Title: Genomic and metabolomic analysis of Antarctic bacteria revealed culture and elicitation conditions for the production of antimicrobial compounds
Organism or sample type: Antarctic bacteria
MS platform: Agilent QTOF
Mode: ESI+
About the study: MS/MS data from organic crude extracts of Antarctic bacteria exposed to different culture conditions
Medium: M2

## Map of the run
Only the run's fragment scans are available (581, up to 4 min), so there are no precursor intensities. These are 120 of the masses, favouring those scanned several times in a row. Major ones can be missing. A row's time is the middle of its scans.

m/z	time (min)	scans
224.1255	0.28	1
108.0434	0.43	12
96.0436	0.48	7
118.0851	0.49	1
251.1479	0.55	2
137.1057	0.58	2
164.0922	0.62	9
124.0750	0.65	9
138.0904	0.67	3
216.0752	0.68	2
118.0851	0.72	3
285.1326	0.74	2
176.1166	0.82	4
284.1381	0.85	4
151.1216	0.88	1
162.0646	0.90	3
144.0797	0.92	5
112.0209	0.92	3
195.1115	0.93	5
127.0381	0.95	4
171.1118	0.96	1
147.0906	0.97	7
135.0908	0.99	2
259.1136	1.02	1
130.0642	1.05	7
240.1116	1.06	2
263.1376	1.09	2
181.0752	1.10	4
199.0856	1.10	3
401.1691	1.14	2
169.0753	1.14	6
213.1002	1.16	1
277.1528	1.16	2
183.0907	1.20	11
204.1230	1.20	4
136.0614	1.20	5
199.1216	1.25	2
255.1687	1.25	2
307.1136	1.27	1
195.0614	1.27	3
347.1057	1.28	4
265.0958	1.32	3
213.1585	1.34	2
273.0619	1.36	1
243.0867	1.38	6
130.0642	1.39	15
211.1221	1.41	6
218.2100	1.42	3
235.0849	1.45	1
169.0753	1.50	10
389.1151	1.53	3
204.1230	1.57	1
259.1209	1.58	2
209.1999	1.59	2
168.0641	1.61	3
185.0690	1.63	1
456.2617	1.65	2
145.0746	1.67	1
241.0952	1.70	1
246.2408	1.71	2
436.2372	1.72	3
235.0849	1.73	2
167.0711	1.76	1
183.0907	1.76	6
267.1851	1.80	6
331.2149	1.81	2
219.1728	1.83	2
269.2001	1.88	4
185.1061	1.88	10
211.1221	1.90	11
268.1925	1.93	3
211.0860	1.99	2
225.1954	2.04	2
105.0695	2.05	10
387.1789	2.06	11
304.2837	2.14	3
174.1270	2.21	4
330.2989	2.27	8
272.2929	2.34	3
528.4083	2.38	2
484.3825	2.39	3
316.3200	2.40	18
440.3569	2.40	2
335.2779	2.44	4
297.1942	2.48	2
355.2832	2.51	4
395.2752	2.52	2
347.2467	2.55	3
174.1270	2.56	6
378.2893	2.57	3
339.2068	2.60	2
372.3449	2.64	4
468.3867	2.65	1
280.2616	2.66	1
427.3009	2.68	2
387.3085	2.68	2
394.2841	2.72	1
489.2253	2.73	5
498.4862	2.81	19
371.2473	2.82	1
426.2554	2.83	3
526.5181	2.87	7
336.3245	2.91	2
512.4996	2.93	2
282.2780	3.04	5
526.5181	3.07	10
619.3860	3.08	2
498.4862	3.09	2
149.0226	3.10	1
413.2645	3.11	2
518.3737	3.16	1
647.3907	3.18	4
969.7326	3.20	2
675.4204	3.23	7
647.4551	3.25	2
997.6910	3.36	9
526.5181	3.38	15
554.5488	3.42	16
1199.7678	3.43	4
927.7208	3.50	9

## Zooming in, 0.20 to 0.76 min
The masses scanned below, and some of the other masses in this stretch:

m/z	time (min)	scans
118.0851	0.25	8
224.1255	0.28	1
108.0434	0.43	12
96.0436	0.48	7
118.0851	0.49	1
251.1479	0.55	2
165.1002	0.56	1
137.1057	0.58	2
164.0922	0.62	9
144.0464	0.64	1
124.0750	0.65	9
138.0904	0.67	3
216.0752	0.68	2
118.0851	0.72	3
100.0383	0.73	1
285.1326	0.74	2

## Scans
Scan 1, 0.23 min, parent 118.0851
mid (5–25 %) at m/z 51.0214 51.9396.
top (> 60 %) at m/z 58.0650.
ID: Best ion formula, uncertain: C5H12NO2+.
Fragment ions:
51.0214: C4H3+
58.0650: C3H8N+

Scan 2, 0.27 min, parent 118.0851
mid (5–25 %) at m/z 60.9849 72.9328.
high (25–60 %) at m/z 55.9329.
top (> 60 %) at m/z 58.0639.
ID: Ion formula C5H12NO2+; adduct and structure open.
Fragment ions:
58.0639: C3H8N+

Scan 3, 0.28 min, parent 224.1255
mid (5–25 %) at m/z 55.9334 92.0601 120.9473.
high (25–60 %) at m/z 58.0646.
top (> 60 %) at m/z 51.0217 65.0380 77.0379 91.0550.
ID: Best ion formula, uncertain: C12H18NO3+. This scan alone may not settle the call.
Fragment ions:
51.0217: C4H3+
58.0646: C3H8N+
65.0380: C5H5+
77.0379: C6H5+
91.0550: C7H7+

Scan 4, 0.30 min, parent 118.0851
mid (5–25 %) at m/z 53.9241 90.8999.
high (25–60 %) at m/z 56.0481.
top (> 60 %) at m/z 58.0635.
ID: Ion formula C5H12NO2+; adduct and structure open.
Fragment ions:
56.0481: C3H6N+
58.0635: C3H8N+

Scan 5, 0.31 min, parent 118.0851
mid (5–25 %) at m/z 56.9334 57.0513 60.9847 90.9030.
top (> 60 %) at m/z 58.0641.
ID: Ion formula C5H12NO2+; adduct and structure open. This scan alone may not settle the call.
Fragment ions:
58.0641: C3H8N+

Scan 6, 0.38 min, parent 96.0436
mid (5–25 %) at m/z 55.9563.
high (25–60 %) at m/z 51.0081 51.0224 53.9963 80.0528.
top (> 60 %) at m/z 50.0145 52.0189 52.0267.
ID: Likely formula C5H5NO ([M+H]+, ion C5H6NO+).
Ranked candidates for C5H5NO [M+H]+:
2-Pyridone, O=c1cccc[nH]1: 0.22
Pyridine-N-oxide, [O-][n+]1ccccc1: 0.04
3-hydroxypyridine, Oc1cccnc1: 0.04
N-cyclopent-2-yn-1-ylidenehydroxylamine, ON=C1C#CCC1: 0.04
pyran-4-imine, N=c1ccocc1: 0.04
not listed: 0.62
Fragment ions:
51.0224: C4H3+
52.0189: C3H2N+
53.9963: C2NO+

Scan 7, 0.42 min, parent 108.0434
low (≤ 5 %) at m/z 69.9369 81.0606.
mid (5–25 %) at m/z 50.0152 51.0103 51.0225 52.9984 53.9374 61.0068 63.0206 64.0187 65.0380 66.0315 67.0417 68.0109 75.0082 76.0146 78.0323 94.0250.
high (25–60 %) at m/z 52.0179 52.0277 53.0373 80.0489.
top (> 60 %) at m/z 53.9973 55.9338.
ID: Likely formula C6H5NO ([M+H]+, ion C6H6NO+).
Fragment ions:
51.0225: C4H3+
52.0179: C3H2N+
53.0373: C4H5+
53.9973: C2NO+
64.0187: C4H2N+
65.0380: C5H5+
78.0323: C5H4N+
80.0489: C5H6N+

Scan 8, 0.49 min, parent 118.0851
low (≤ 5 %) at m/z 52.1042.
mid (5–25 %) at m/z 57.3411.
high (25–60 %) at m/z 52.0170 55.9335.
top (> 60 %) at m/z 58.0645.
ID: Best ion formula, uncertain: C5H12NO2+.
Fragment ions:
52.0170: C3H2N+
58.0645: C3H8N+

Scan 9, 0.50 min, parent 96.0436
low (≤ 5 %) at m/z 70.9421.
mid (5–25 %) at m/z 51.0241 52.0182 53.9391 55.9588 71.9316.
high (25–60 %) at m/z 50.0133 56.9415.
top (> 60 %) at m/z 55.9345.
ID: Best ion formula, uncertain: C5H6NO+. Much of the strong signal is not assigned to this ion.

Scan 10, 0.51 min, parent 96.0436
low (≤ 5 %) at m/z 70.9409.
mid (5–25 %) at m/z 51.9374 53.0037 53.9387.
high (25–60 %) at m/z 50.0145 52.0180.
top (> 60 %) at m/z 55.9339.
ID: Ion formula C5H6NO+; adduct and structure open. This scan alone may not settle the call. Much of the strong signal is not assigned to this ion.

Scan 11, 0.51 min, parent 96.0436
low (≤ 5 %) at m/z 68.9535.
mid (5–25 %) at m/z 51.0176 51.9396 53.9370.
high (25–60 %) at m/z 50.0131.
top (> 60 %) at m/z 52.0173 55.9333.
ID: Best ion formula, uncertain: C5H6NO+. This scan alone may not settle the call. Much of the strong signal is not assigned to this ion.

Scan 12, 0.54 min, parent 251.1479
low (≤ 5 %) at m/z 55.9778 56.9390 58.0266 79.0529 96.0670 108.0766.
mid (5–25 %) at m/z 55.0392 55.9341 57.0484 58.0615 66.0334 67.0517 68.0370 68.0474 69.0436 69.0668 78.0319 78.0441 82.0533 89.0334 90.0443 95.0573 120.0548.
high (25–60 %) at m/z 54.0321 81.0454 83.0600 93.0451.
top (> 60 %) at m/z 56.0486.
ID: Low-mass fragments fit 81.0454 C4H5N2+, 69.0436 C3H5N2+, 56.0486 C3H6N+, 54.0321 C3H4N+.

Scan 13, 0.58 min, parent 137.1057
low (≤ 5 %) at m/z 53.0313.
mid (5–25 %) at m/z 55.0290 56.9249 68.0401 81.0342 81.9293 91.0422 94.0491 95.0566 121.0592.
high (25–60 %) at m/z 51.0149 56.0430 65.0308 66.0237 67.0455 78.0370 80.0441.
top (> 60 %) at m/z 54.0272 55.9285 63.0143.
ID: Ion formula C8H13N2+; adduct and structure open. This scan alone may not settle the call. Much of the strong signal is not assigned to this ion.

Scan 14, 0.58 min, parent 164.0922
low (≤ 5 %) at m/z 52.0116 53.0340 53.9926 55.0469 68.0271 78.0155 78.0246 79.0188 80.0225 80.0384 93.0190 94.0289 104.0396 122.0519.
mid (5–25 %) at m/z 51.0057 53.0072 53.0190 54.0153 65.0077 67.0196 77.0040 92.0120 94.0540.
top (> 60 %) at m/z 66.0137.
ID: Ion formula C7H10N5+; adduct and structure open. This scan alone may not settle the call. Much of the strong signal is not assigned to this ion.

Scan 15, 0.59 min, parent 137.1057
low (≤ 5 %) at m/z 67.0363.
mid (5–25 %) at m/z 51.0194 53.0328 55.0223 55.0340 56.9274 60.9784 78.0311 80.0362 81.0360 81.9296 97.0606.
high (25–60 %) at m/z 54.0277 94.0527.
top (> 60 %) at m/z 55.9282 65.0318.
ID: Best ion formula, uncertain: C8H13N2+. This scan alone may not settle the call. Much of the strong signal is not assigned to this ion.

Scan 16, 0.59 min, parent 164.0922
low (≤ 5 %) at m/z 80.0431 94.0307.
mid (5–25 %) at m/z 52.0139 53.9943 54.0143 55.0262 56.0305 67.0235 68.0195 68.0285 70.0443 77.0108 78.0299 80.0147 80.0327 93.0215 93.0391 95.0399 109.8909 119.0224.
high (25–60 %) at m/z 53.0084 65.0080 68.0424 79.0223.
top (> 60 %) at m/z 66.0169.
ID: Ion formula C7H10N5+; adduct and structure open. This scan alone may not settle the call. Much of the strong signal is not assigned to this ion.

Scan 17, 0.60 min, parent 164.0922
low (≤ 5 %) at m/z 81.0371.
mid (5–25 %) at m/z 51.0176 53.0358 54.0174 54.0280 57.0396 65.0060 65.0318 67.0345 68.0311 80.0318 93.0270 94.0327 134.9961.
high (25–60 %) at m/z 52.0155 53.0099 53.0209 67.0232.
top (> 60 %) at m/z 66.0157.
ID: Ion formula C7H10N5+; adduct and structure open. This scan alone may not settle the call. Much of the strong signal is not assigned to this ion.

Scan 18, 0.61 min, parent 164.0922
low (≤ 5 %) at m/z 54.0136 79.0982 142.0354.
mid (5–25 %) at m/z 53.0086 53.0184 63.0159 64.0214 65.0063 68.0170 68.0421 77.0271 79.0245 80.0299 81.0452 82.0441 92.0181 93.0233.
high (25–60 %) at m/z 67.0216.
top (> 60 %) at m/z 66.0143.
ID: Best ion formula, uncertain: C7H10N5+. This scan alone may not settle the call. Much of the strong signal is not assigned to this ion.

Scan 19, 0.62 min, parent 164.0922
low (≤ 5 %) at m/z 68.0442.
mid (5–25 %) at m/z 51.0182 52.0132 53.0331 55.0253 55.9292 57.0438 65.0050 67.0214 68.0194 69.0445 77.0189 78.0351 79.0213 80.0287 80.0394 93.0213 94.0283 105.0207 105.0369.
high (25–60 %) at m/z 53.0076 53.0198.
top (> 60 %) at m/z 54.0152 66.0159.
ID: Ion formula C7H10N5+; adduct and structure open. This scan alone may not settle the call. Much of the strong signal is not assigned to this ion.

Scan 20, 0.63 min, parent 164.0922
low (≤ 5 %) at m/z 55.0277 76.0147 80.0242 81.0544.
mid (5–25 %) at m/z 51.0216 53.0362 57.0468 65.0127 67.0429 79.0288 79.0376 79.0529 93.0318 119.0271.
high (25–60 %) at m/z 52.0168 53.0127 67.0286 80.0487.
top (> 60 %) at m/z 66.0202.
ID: [M+H]+ of C7H9N5, probably 6-dimethylaminopurine, CN(C)c1ncnc2nc[nH]c12.
Ranked candidates for C7H9N5 [M+H]+:
6-dimethylaminopurine, CN(C)c1ncnc2nc[nH]c12: 0.83
not listed: 0.17
Fragment ions:
51.0216: C4H3+
52.0168: C3H2N+
53.0127: C2HN2+
65.0127: C3HN2+
67.0286: C3H3N2+
79.0288: C4H3N2+
80.0487: C5H6N+

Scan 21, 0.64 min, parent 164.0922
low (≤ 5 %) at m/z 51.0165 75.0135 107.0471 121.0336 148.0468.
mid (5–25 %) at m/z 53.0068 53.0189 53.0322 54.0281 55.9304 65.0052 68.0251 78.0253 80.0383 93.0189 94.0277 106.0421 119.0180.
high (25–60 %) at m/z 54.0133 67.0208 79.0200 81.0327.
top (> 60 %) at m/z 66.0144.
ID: Best ion formula, uncertain: C7H10N5+. This scan alone may not settle the call. Much of the strong signal is not assigned to this ion.

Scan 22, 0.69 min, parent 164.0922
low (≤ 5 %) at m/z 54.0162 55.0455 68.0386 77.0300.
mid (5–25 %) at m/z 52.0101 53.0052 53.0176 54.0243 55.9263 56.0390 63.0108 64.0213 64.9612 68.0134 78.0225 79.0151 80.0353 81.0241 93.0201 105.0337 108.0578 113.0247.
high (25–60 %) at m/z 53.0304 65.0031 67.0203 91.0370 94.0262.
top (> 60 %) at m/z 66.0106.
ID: Ion formula C7H10N5+; adduct and structure open. This scan alone may not settle the call. Much of the strong signal is not assigned to this ion.

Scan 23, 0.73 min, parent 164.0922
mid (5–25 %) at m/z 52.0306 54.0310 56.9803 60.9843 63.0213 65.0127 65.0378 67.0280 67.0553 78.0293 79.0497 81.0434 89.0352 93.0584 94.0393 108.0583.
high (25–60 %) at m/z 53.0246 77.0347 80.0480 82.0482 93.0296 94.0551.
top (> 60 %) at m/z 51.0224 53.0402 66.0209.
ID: Likely formula C7H9N5 ([M+H]+, ion C7H10N5+).
Fragment ions:
51.0224: C4H3+
65.0127: C3HN2+
67.0280: C3H3N2+
80.0480: C5H6N+
81.0434: C4H5N2+
94.0393: C4H4N3+

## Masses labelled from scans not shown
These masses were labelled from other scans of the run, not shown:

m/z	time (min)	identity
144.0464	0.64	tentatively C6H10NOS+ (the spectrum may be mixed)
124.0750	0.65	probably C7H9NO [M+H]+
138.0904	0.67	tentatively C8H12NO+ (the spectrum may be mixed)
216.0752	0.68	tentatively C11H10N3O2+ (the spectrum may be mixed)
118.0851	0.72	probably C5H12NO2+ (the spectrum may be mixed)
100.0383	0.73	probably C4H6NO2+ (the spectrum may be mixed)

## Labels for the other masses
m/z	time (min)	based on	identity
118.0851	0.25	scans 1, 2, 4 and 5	tentatively C5H12NO2+
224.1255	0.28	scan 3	tentatively C12H18NO3+
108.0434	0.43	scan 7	probably C6H5NO [M+H]+
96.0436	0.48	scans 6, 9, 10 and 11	probably C5H5NO [M+H]+
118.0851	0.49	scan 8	tentatively C5H12NO2+
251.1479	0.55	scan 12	unlabelled
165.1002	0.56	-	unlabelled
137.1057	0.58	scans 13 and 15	probably C8H13N2+ (the spectrum may be mixed)
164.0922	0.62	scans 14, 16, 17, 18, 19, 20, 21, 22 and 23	likely 6-dimethylaminopurine, C7H9N5 [M+H]+
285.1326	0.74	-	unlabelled